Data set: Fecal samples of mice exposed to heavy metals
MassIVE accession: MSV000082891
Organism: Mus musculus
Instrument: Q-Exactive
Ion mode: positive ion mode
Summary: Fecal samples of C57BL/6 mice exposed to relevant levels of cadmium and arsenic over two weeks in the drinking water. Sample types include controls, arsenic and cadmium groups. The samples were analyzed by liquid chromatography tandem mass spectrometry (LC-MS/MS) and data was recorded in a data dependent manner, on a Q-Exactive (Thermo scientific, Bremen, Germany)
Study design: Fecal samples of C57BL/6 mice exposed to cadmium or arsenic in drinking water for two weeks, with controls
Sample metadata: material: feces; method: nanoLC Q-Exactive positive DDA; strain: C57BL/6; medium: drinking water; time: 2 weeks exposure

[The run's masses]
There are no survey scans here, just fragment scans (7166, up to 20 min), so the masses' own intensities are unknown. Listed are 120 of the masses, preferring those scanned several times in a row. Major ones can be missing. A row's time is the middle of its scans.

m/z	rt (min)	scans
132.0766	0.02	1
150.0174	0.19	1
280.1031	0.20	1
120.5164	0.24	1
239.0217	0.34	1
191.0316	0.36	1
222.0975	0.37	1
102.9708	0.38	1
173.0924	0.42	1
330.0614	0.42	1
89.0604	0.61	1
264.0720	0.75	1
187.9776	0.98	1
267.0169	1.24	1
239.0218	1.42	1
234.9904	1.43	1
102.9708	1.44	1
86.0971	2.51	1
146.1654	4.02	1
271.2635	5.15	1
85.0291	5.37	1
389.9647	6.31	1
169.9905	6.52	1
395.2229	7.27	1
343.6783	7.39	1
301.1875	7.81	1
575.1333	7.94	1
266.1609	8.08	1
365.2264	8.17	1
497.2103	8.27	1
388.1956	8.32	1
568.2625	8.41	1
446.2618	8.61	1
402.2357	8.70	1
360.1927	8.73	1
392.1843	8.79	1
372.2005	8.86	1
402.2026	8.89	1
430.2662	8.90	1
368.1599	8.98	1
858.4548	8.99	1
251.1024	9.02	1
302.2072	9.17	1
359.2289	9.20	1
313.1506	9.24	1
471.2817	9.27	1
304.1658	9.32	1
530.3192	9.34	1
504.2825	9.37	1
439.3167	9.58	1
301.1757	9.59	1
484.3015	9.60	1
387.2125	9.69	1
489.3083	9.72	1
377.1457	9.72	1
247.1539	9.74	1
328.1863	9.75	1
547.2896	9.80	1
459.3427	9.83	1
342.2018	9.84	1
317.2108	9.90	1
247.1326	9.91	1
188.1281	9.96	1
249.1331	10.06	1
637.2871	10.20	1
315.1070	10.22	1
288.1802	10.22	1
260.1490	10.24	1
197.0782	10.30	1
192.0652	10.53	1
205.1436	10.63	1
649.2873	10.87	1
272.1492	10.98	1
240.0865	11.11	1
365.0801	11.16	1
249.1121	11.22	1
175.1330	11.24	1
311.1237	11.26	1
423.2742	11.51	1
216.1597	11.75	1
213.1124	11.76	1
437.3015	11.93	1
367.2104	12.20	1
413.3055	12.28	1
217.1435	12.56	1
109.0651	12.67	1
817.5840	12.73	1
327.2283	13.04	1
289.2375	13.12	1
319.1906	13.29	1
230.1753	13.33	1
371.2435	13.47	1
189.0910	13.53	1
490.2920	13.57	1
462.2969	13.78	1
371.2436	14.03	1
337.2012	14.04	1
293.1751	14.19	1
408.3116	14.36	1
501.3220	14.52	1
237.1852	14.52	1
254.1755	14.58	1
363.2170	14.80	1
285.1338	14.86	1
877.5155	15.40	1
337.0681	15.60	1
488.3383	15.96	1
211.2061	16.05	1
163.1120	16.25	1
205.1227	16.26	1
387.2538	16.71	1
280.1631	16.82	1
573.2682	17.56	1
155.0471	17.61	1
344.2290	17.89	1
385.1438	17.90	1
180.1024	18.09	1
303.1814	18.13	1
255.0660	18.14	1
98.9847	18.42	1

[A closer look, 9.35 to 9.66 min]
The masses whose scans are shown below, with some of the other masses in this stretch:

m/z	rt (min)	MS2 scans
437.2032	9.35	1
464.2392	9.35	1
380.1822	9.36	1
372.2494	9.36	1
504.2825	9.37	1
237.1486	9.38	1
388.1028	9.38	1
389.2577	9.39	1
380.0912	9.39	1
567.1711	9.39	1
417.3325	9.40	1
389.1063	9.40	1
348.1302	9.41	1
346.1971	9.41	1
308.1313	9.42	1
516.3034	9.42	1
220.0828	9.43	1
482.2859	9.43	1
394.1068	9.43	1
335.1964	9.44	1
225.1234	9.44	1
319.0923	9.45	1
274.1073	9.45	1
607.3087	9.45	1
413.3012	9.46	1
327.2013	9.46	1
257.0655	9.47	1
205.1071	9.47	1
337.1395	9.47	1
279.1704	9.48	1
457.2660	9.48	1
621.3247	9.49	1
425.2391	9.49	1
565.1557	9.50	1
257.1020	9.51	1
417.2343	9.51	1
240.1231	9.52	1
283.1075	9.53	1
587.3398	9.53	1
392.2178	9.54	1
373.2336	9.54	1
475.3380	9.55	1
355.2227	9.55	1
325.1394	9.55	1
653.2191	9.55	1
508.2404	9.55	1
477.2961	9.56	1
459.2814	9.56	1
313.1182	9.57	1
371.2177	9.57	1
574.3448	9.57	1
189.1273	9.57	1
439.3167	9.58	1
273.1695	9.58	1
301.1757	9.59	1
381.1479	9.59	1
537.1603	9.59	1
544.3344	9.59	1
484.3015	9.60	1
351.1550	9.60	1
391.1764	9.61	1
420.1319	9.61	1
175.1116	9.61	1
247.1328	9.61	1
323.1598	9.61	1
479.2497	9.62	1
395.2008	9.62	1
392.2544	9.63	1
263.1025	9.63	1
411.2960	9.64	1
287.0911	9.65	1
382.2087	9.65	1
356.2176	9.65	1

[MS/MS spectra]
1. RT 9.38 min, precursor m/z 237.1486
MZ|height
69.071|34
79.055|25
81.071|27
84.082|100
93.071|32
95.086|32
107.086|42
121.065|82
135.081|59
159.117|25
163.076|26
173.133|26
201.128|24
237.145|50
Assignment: Neutral losses: 2 H2O to 201.128, CH2O2 + H2O to 173.133. By mass alone: 173.133 C13H17+, 159.117 C12H15+, 107.086 C8H11+, 95.086 C7H11+, 93.071 C7H9+, 84.082 C5H10N+, 81.071 C6H9+, 79.055 C6H7+, 69.071 C5H9+. Possible markers: 84.082 (lysine or pipecolate immonium).

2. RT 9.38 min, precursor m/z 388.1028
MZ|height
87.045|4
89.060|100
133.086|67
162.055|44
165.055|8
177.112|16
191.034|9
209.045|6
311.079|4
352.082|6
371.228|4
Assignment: Best ion formula, uncertain: C19H18NO8+. Confidence 0.51.
Peaks:
m/z 352.082 C19H14NO6+ (loss of 2 H2O)
m/z 209.045 C10H9O5+ (loss of C9H9NO3)
m/z 191.034 C10H7O4+ (loss of C9H11NO4)
m/z 165.055 C9H9O3+
m/z 162.055 C9H8NO2+
m/z 89.060 C4H9O2+

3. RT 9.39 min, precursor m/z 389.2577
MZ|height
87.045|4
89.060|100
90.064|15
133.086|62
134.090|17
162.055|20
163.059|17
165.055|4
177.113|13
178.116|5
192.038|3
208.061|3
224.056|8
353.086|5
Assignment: [M+NH4]+ of C16H34O9, probably Octaethylene glycol, OCCOCCOCCOCCOCCOCCOCCOCCO. What was isolated is the M+1 isotope of that ion. Confidence 0.80.

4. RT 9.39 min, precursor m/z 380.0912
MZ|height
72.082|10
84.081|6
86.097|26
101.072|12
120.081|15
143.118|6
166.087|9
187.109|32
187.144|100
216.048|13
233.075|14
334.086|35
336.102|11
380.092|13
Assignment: Neutral losses: CO2 to 336.102, CH2O2 to 334.086. By mass alone: 120.081 C8H10N+, 101.072 C4H9N2O+, 86.097 C5H12N+, 84.081 C5H10N+, 72.082 C4H10N+. Possible markers: 86.097 (leucine or isoleucine immonium).

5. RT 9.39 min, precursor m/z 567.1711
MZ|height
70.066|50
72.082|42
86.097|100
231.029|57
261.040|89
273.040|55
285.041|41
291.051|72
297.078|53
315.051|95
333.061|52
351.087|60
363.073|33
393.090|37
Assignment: By mass alone: 86.097 C5H12N+, 72.082 C4H10N+, 70.066 C4H8N+. Possible markers: 86.097 (leucine or isoleucine immonium), 70.066 (proline immonium).

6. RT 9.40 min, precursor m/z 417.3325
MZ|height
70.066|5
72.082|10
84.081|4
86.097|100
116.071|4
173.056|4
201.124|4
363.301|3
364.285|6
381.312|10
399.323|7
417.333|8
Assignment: Likely formula C22H44N2O5 ([M+H]+, ion C22H45N2O5+). Confidence 0.76.
Peaks:
m/z 417.333 precursor
m/z 399.323 C22H43N2O4+ (loss of H2O)
m/z 381.312 C22H41N2O3+ (loss of 2 H2O)
m/z 364.285 C22H38NO3+ (loss of 2 H2O + NH3)
m/z 201.124 C9H17N2O3+
m/z 173.056 C6H9N2O4+
m/z 116.071 C5H10NO2+
m/z 86.097 C5H12N+
m/z 84.081 C5H10N+
m/z 72.082 C4H10N+
m/z 70.066 C4H8N+

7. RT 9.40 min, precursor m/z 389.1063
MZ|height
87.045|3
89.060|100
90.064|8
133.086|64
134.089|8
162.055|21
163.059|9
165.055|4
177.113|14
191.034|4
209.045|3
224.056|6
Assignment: Likely formula C19H17NO8 ([M+H]+, ion C19H18NO8+). What was isolated is the M+1 isotope of that ion. Confidence 0.72.

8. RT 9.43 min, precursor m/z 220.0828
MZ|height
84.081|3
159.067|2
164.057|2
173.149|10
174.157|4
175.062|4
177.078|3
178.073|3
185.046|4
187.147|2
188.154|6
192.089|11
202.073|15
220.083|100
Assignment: Likely formula C9H9N5O2 ([M+H]+, ion C9H10N5O2+). Confidence 0.94. Class: Pteridines and derivatives.
Peaks:
m/z 220.083 precursor
m/z 202.073 C9H8N5O+ (loss of H2O)
m/z 192.089 C8H10N5O+ (loss of CO)
m/z 185.046 C9H5N4O+ (loss of H2O + NH3)
m/z 178.073 C7H8N5O+ (loss of C2H2O)
m/z 177.078 C8H9N4O+ (loss of HNCO)
m/z 175.062 C8H7N4O+ (loss of CH3NO)
m/z 164.057 C6H6N5O+ (loss of C3H4O)
m/z 159.067 C8H7N4+ (loss of CH3NO2)
Chance of each structure for C9H9N5O2 [M+H]+:
30% 2-amino-6-propanoyl-3H-pteridin-4-one, CCC(=O)c1cnc2nc(N)[nH]c(=O)c2n1
4% 2-amino-7-propanoyl-3H-pteridin-4-one, CCC(=O)c1cnc2c(=O)[nH]c(N)nc2n1
4% Nc1nc2n[nH]c(CC#CCO)c2c(=O)[nH]1
4% 2-amino-6-[(E)-prop-1-enyl]-3,8-dihydropteridine-4,7-dione, CC=Cc1nc2c(=O)[nH]c(N)nc2[nH]c1=O
58% other

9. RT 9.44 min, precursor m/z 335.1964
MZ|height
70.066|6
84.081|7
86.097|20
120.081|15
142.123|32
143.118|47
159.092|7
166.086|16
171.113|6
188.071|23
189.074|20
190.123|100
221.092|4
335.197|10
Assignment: Best ion formula, uncertain: C18H27N2O4+. Confidence 0.57.
Peaks:
m/z 335.197 precursor
m/z 221.092 C11H13N2O3+ (loss of C7H14O)
m/z 190.123 C12H16NO+ (loss of C6H11NO3)
m/z 188.071 C11H10NO2+ (loss of C7H17NO2)
m/z 171.113 C8H15N2O2+ (loss of C10H12O2)
m/z 166.086 C9H12NO2+ (loss of C9H15NO2)
m/z 159.092 C10H11N2+ (loss of C8H16O4)
m/z 143.118 C7H15N2O+ (loss of C11H12O3)
m/z 142.123 C8H16NO+ (loss of C10H11NO3)
m/z 120.081 C8H10N+
m/z 86.097 C5H12N+
m/z 84.081 C5H10N+
m/z 70.066 C4H8N+

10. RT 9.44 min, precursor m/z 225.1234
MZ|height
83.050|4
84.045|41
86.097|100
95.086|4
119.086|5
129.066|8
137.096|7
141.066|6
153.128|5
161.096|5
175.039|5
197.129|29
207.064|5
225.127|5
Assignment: Ion formula C11H17N2O3+; adduct and structure open. Confidence 1.00.
Peaks:
m/z 225.127 precursor
m/z 197.129 C10H17N2O2+ (loss of CO)
m/z 153.128 C10H17O+ (loss of CN2O2)
m/z 141.066 C6H9N2O2+ (loss of C5H8O)
m/z 137.096 C9H13O+ (loss of C2H4N2O2)
m/z 129.066 C5H9N2O2+ (loss of C6H8O)
m/z 119.086 C9H11+ (loss of C2H6N2O3)
m/z 95.086 C7H11+ (loss of C4H6N2O3)
m/z 86.097 C5H12N+ (loss of C6H5NO3)
m/z 84.045 C4H6NO+ (loss of C7H11NO2)
m/z 83.050 C5H7O+ (loss of C6H10N2O2)

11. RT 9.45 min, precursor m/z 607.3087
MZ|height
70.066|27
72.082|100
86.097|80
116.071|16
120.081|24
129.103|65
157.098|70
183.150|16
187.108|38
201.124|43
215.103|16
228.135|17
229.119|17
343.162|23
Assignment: By mass alone: 120.081 C8H10N+, 116.071 C5H10NO2+, 86.097 C5H12N+, 72.082 C4H10N+, 70.066 C4H8N+. Possible markers: 120.081 (phenylalanine immonium), 86.097 (leucine or isoleucine immonium), 70.066 (proline immonium). Ranked ion formulas (unconfirmed): C27H47N2O13+ 0.18.

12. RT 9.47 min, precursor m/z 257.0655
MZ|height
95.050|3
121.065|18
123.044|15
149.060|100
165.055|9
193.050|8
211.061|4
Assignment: Likely formula C11H12O7 ([M+H]+, ion C11H13O7+). Confidence 0.73.
Peaks:
m/z 211.061 C10H11O5+ (loss of CH2O2)
m/z 193.050 C10H9O4+ (loss of CH2O2 + H2O)
m/z 165.055 C9H9O3+ (loss of C2H4O4)
m/z 149.060 C9H9O2+ (loss of C2H4O5)
m/z 123.044 C7H7O2+ (loss of C4H6O5)
m/z 121.065 C8H9O+ (loss of C3H4O6)

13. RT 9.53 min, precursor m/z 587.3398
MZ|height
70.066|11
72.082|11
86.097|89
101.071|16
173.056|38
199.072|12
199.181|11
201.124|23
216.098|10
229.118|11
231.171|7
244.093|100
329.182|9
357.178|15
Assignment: Likely formula C26H46N6O9 ([M+H]+, ion C26H47N6O9+). Confidence 0.98. Class: Carboxylic acids and derivatives.
Peaks:
m/z 357.178 C15H25N4O6+
m/z 244.093 C9H14N3O5+
m/z 231.171 C11H23N2O3+
m/z 229.118 C10H17N2O4+
m/z 216.098 C8H14N3O4+
m/z 201.124 C9H17N2O3+
m/z 199.181 C11H23N2O+
m/z 199.072 C8H11N2O4+
m/z 173.056 C6H9N2O4+
m/z 101.071 C4H9N2O+
m/z 86.097 C5H12N+
m/z 72.082 C4H10N+
m/z 70.066 C4H8N+

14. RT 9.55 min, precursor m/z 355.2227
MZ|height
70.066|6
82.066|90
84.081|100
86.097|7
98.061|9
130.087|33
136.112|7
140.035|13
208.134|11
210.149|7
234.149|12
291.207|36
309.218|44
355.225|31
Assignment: Ion formula C18H31N2O5+; adduct and structure open. A better scan would help confirm this. Confidence 0.93.
Peaks:
m/z 355.225 precursor
m/z 309.218 C17H29N2O3+ (loss of CH2O2)
m/z 291.207 C17H27N2O2+ (loss of CH2O2 + H2O)
m/z 234.149 C14H20NO2+ (loss of C4H11NO3)
m/z 210.149 C12H20NO2+ (loss of C6H11NO3)
m/z 208.134 C12H18NO2+ (loss of C6H13NO3)
m/z 140.035 C6H6NO3+
m/z 136.112 C9H14N+
m/z 130.087 C6H12NO2+
m/z 98.061 C5H8NO+
m/z 86.097 C5H12N+
m/z 84.081 C5H10N+
m/z 82.066 C5H8N+
m/z 70.066 C4H8N+

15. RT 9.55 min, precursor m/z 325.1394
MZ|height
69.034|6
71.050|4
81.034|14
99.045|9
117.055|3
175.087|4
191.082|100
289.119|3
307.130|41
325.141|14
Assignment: [M+H]+ of C15H20N2O6, probably Quinoxalinedione + 2Methyl +, Cc1cc2[nH]c(=O)c(=O)n(CC(O)C(O)C(O)CO)c2cc1C. Confidence 0.84. Class: Diazanaphthalenes.
Peaks:
m/z 325.141 precursor
m/z 307.130 C15H19N2O5+ (loss of H2O)
m/z 191.082 C10H11N2O2+ (piece *n1c(=O)c(=O)[nH]c2cc(C)c(C)cc21)
m/z 175.087 C10H11N2O+ (loss of C5H10O5)
m/z 99.045 C5H7O2+
m/z 81.034 C5H5O+
m/z 69.034 C4H5O+
Chance of each structure for C15H20N2O6 [M+H]+:
84% Quinoxalinedione + 2Methyl +, Cc1cc2[nH]c(=O)c(=O)n(CC(O)C(O)C(O)CO)c2cc1C
16% other

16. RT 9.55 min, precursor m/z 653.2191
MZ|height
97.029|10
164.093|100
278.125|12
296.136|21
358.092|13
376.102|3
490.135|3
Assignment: Tentatively CN(C)c1ncnc2c1ncn2C1OC(COP(=O)(O)OCC2OC(n3cnc4c(N(C)C)ncnc43)C(O)C2O)C(O)C1O or a related isomer (C24H33N10O10P, [M+H]+). Confidence 0.51. Class: Purine nucleotides.
Peaks:
m/z 97.029 C5H5O2+
Chance of each structure for C24H33N10O10P [M+H]+:
35% CN(C)c1ncnc2c1ncn2C1OC(COP(=O)(O)OCC2OC(n3cnc4c(N(C)C)ncnc43)C(O)C2O)C(O)C1O
5% CN(C)c1ncnc2c1ncn2C1OC(COP(=O)(O)OC2C(CO)OC(n3cnc4c(N(C)C)ncnc43)C2O)C(O)C1O (in silico)
5% CN(C)c1ncnc2c1ncn2C1OC(COP(=O)(O)OC2C(O)C(CO)OC2n2cnc3c(N(C)C)ncnc32)C(O)C1O (in silico)
55% other

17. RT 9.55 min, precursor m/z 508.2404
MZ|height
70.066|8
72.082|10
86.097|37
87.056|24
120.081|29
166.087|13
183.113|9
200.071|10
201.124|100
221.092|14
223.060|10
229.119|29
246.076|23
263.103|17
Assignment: Likely formula C23H33N5O8 ([M+H]+, ion C23H34N5O8+). Confidence 0.77.
Peaks:
m/z 263.103 C13H15N2O4+
m/z 246.076 C13H12NO4+
m/z 229.119 C10H17N2O4+
m/z 223.060 C11H11O5+
m/z 221.092 C11H13N2O3+
m/z 201.124 C9H17N2O3+
m/z 200.071 C12H10NO2+
m/z 183.113 C9H15N2O2+
m/z 166.087 C9H12NO2+
m/z 120.081 C8H10N+
m/z 87.056 C3H7N2O+
m/z 86.097 C5H12N+
m/z 72.082 C4H10N+
m/z 70.066 C4H8N+
Chance of each structure for C23H33N5O8 [M+H]+:
20% CC(C)C(NC(=O)C(N)CCC(=O)O)C(=O)NC(CC(N)=O)C(=O)NC(Cc1ccccc1)C(=O)O
80% other

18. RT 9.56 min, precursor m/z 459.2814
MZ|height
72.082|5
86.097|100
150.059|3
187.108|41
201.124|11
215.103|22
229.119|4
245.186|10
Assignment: Tentatively CCC(C)C(N)C(=O)NC(CC(C)C)C(=O)NC(CC(=O)O)C(=O)NC(C(=O)O)C(C)C or a related isomer (C21H38N4O7, [M+H]+). Confidence 0.52. Class: Polypeptides.
Peaks:
m/z 245.186 C12H25N2O3+
m/z 215.103 C9H15N2O4+
m/z 201.124 C9H17N2O3+
m/z 187.108 C8H15N2O3+
m/z 86.097 C5H12N+
m/z 72.082 C4H10N+

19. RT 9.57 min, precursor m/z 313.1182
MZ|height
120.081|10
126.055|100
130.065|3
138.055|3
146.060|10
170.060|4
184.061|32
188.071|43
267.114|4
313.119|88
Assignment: Tentatively Calipyridone C, Cc1cc(O)cc(=O)n1C(Cc1c[nH]c2ccccc12)C(=O)O or a related isomer (C17H16N2O4, [M+H]+). Confidence 0.52.
Peaks:
m/z 313.119 precursor
m/z 188.071 C11H10NO2+ (loss of C6H7NO2)
m/z 184.061 C8H10NO4+ (loss of C9H7N)
m/z 146.060 C9H8NO+ (loss of C8H9NO3)
m/z 126.055 C6H8NO2+ (loss of C11H9NO2)
m/z 120.081 C8H10N+ (loss of C9H7NO4)
Chance of each structure for C17H16N2O4 [M+H]+:
49% Calipyridone C, Cc1cc(O)cc(=O)n1C(Cc1c[nH]c2ccccc12)C(=O)O
3% 2-(2,6-dihydroxyanilino)-3-(1H-indol-3-yl)propanoic acid, O=C(O)C(Cc1c[nH]c2ccccc12)Nc1c(O)cccc1O
48% other

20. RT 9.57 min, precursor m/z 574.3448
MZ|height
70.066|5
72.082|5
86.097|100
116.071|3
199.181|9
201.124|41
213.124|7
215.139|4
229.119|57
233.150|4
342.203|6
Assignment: Likely formula C26H47N5O9 ([M+H]+, ion C26H48N5O9+). Confidence 0.98.
Peaks:
m/z 342.203 C16H28N3O5+
m/z 233.150 C10H21N2O4+
m/z 229.119 C10H17N2O4+
m/z 213.124 C10H17N2O3+
m/z 201.124 C9H17N2O3+
m/z 199.181 C11H23N2O+
m/z 86.097 C5H12N+
m/z 72.082 C4H10N+
m/z 70.066 C4H8N+

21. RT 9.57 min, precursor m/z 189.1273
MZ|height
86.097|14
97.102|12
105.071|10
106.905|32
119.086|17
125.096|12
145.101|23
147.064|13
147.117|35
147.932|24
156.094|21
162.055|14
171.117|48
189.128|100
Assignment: Neutral losses: H2O to 171.117, C2H2O to 147.117. By mass alone: 171.117 C13H15+, 147.117 C11H15+, 145.101 C11H13+, 119.086 C9H11+, 105.071 C8H9+, 97.102 C7H13+.

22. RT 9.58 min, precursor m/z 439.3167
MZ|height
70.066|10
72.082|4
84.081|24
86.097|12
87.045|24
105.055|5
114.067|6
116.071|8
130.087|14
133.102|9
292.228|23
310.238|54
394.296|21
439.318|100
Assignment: Neutral losses: CH3NO to 394.296. Ranked ion formulas (unconfirmed): C24H43N2O5+ 0.73. If C24H43N2O5+: peaks explained: 394.296 C23H40NO4+, 310.238 C18H32NO3+, 292.228 C18H30NO2+, 133.102 C10H13+, 130.087 C6H12NO2+, 116.071 C5H10NO2+, 105.055 C4H9O3+, 87.045 C4H7O2+, 86.097 C5H12N+, 84.081 C5H10N+, 72.082 C4H10N+, 70.066 C4H8N+.

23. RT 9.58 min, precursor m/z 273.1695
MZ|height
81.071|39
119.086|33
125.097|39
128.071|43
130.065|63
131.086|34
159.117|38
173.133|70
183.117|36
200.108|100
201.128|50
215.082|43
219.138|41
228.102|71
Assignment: Neutral losses: 3 H2O to 219.138. By mass alone: 173.133 C13H17+, 159.117 C12H15+, 131.086 C10H11+, 130.065 C9H8N+, 119.086 C9H11+, 81.071 C6H9+. Possible markers: 130.065 (indole methylene).

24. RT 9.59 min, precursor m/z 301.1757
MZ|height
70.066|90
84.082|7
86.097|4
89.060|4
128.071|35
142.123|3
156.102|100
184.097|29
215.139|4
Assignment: Likely formula C14H24N2O5 ([M+H]+, ion C14H25N2O5+). Confidence 0.78. Class: Carboxylic acids and derivatives.
Peaks:
m/z 215.139 C10H19N2O3+ (loss of C4H6O2)
m/z 184.097 C9H14NO3+ (loss of C5H11NO2)
m/z 156.102 C8H14NO2+ (loss of C6H11NO3)
m/z 128.071 C6H10NO2+ (loss of C8H15NO3)
m/z 89.060 C4H9O2+
m/z 86.097 C5H12N+
m/z 84.082 C5H10N+
m/z 70.066 C4H8N+

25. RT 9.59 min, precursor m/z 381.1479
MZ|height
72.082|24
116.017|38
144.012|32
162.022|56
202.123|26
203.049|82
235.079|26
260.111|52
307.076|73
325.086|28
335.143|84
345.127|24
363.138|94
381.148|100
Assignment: Likely formula C18H24N2O5S ([M+H]+, ion C18H25N2O5S+). Confidence 0.77.
Peaks:
m/z 381.148 precursor
m/z 363.138 C18H23N2O4S+ (loss of H2O)
m/z 345.127 C18H21N2O3S+ (loss of 2 H2O)
m/z 335.143 C17H23N2O3S+ (loss of CH2O2)
m/z 325.086 C14H17N2O5S+ (loss of C4H8)
m/z 307.076 C14H15N2O4S+ (loss of C4H10O)
m/z 260.111 C15H18NOS+ (loss of C3H7NO4)
m/z 235.079 C13H15O2S+ (loss of C5H10N2O3)
m/z 203.049 C7H11N2O3S+ (loss of C11H14O2)
m/z 202.123 C13H16NO+ (loss of C5H9NO4S)
m/z 162.022 C5H8NO3S+
m/z 144.012 C5H6NO2S+
m/z 116.017 C4H6NOS+
m/z 72.082 C4H10N+

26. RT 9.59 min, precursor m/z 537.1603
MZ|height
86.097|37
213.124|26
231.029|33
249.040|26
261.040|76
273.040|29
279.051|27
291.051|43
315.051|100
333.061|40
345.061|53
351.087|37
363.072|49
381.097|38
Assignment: By mass alone: 86.097 C5H12N+. Possible markers: 86.097 (leucine or isoleucine immonium).

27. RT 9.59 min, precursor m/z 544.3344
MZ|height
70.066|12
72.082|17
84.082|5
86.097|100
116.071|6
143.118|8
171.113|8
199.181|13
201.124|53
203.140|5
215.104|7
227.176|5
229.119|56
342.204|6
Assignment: Best ion formula, uncertain: C25H46N5O8+. Confidence 0.69.
Peaks:
m/z 342.204 C16H28N3O5+
m/z 229.119 C10H17N2O4+
m/z 227.176 C12H23N2O2+
m/z 215.104 C9H15N2O4+
m/z 203.140 C9H19N2O3+
m/z 201.124 C9H17N2O3+
m/z 199.181 C11H23N2O+
m/z 171.113 C8H15N2O2+
m/z 143.118 C7H15N2O+
m/z 116.071 C5H10NO2+
m/z 86.097 C5H12N+
m/z 84.082 C5H10N+
m/z 72.082 C4H10N+
m/z 70.066 C4H8N+

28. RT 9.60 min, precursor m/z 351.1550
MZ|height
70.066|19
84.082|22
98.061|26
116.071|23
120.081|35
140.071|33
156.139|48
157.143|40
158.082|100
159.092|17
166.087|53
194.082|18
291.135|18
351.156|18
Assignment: Likely formula C17H22N2O6 ([M+H]+, ion C17H23N2O6+). Confidence 0.95. Class: Carboxylic acids and derivatives.
Peaks:
m/z 351.156 precursor
m/z 291.135 C15H19N2O4+ (loss of C2H4O2)
m/z 194.082 C10H12NO3+ (loss of C7H11NO3)
m/z 166.087 C9H12NO2+ (loss of C8H11NO4)
m/z 159.092 C10H11N2+ (loss of C7H12O6)
m/z 158.082 C7H12NO3+ (loss of C10H11NO3)
m/z 156.139 C9H18NO+ (loss of C8H5NO5)
m/z 140.071 C7H10NO2+
m/z 120.081 C8H10N+
m/z 116.071 C5H10NO2+
m/z 98.061 C5H8NO+
m/z 84.082 C5H10N+
m/z 70.066 C4H8N+
Chance of each structure for C17H22N2O6 [M+H]+:
13% CC(=O)C(C)NC(CC(=O)O)C(=O)NC(Cc1ccccc1)C(=O)O (in silico)
87% other

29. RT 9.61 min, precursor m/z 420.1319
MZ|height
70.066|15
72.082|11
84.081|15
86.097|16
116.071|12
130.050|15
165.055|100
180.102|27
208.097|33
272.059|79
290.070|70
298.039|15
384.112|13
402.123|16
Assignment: Neutral losses: H2O to 402.123, 2 H2O to 384.112. By mass alone: 130.050 C5H8NO3+, 116.071 C5H10NO2+, 86.097 C5H12N+, 84.081 C5H10N+, 72.082 C4H10N+, 70.066 C4H8N+. Possible markers: 86.097 (leucine or isoleucine immonium), 84.081 (lysine or pipecolate immonium). Ranked ion formulas (unconfirmed): C20H23ClN3O5+ 0.35; C24H19N3NaO3+ 0.12.

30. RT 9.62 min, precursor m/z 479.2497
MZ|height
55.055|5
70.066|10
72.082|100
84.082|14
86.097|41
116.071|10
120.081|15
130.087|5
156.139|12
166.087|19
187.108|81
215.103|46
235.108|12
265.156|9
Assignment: Best ion formula, uncertain: C21H36N4NaO7+. Another ion of the same compound would help confirm this. Confidence 0.60.
Peaks:
m/z 265.156 C14H21N2O3+
m/z 235.108 C12H15N2O3+
m/z 215.103 C9H15N2O4+
m/z 187.108 C8H15N2O3+
m/z 166.087 C9H12NO2+
m/z 156.139 C9H18NO+
m/z 130.087 C6H12NO2+
m/z 120.081 C8H10N+
m/z 116.071 C5H10NO2+
m/z 86.097 C5H12N+
m/z 84.082 C5H10N+
m/z 72.082 C4H10N+
m/z 70.066 C4H8N+
m/z 55.055 C4H7+

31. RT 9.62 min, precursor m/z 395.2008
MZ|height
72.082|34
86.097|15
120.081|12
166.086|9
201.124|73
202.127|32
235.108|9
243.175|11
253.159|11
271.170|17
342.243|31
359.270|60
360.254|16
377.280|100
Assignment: Ion formula C19H28N3O6+; adduct and structure open. What was isolated is the M+1 isotope of that ion.

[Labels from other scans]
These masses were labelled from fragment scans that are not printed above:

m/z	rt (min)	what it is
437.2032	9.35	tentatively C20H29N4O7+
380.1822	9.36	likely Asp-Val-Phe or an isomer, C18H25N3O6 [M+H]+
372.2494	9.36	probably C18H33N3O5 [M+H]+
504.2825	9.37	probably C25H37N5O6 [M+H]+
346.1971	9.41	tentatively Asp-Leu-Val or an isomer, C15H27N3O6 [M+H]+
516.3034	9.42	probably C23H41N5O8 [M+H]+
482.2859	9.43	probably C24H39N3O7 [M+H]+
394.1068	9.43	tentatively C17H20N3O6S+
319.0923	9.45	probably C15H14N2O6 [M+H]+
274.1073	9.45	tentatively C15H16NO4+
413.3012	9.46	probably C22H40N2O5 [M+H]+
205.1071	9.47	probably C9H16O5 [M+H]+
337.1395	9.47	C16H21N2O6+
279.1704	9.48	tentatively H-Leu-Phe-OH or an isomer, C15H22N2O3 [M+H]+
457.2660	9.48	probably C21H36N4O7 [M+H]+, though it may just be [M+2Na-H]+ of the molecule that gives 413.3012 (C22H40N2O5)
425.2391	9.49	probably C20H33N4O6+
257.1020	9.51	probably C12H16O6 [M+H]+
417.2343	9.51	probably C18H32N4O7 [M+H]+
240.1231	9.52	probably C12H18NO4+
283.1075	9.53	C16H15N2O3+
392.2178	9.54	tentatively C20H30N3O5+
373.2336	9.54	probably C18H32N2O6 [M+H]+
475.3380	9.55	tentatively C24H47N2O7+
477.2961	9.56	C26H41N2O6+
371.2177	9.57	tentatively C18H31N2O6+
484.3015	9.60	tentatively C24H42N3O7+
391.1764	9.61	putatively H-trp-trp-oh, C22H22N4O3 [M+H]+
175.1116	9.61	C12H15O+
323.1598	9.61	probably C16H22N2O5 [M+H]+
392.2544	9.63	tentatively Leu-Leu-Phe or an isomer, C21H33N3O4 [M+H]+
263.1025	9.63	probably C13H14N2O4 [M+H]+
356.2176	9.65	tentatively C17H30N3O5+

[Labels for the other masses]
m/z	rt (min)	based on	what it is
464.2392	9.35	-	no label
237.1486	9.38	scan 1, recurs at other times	no label (perhaps background, or a peak's tail)
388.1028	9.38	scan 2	tentatively C19H18NO8+
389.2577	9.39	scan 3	perhaps an isotope peak of C16H38NO9+
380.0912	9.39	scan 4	no label
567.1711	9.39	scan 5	no label
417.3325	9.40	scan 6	probably C22H44N2O5 [M+H]+
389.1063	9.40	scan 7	perhaps an isotope peak of C19H18NO8+
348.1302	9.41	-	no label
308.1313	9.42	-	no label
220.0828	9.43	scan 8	probably C9H9N5O2 [M+H]+
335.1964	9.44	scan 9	tentatively C18H27N2O4+
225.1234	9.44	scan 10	C11H17N2O3+
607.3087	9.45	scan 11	no label
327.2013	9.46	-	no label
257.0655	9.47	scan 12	probably C11H12O7 [M+H]+
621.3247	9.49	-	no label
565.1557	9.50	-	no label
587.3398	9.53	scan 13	probably C26H46N6O9 [M+H]+
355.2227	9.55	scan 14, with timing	probably [M+H-H2O]+ of the molecule that gives 373.2336 (C18H32N2O6)
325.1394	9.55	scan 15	likely Quinoxalinedione + 2Methyl +, C15H20N2O6 [M+H]+
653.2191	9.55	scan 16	tentatively CN(C)c1ncnc2c1ncn2C1OC(COP(=O)(O)OCC2OC(n3cnc4c(N(C)C)ncnc43)C(O)C2O)C(O)C1O or an isomer, C24H33N10O10P [M+H]+
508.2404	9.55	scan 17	probably C23H33N5O8 [M+H]+
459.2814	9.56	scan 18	tentatively CCC(C)C(N)C(=O)NC(CC(C)C)C(=O)NC(CC(=O)O)C(=O)NC(C(=O)O)C(C)C or an isomer, C21H38N4O7 [M+H]+
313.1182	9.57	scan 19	tentatively Calipyridone C or an isomer, C17H16N2O4 [M+H]+
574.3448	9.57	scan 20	probably C26H47N5O9 [M+H]+
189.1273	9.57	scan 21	no label
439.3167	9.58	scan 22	no label
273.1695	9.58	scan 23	no label
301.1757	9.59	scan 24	probably C14H24N2O5 [M+H]+
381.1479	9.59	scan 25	probably C18H24N2O5S [M+H]+
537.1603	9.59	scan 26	no label
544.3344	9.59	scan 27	tentatively C25H46N5O8+
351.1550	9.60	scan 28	probably C17H22N2O6 [M+H]+
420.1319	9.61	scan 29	no label
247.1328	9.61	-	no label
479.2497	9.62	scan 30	tentatively C21H36N4NaO7+
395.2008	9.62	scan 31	perhaps an isotope peak of C19H28N3O6+
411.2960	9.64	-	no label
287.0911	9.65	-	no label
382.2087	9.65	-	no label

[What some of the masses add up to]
- At 9.54 min, 2 masses probably come from one molecule, C18H32N2O6: 373.2336 [M+H]+ and 355.2227 [M+H-H2O]+.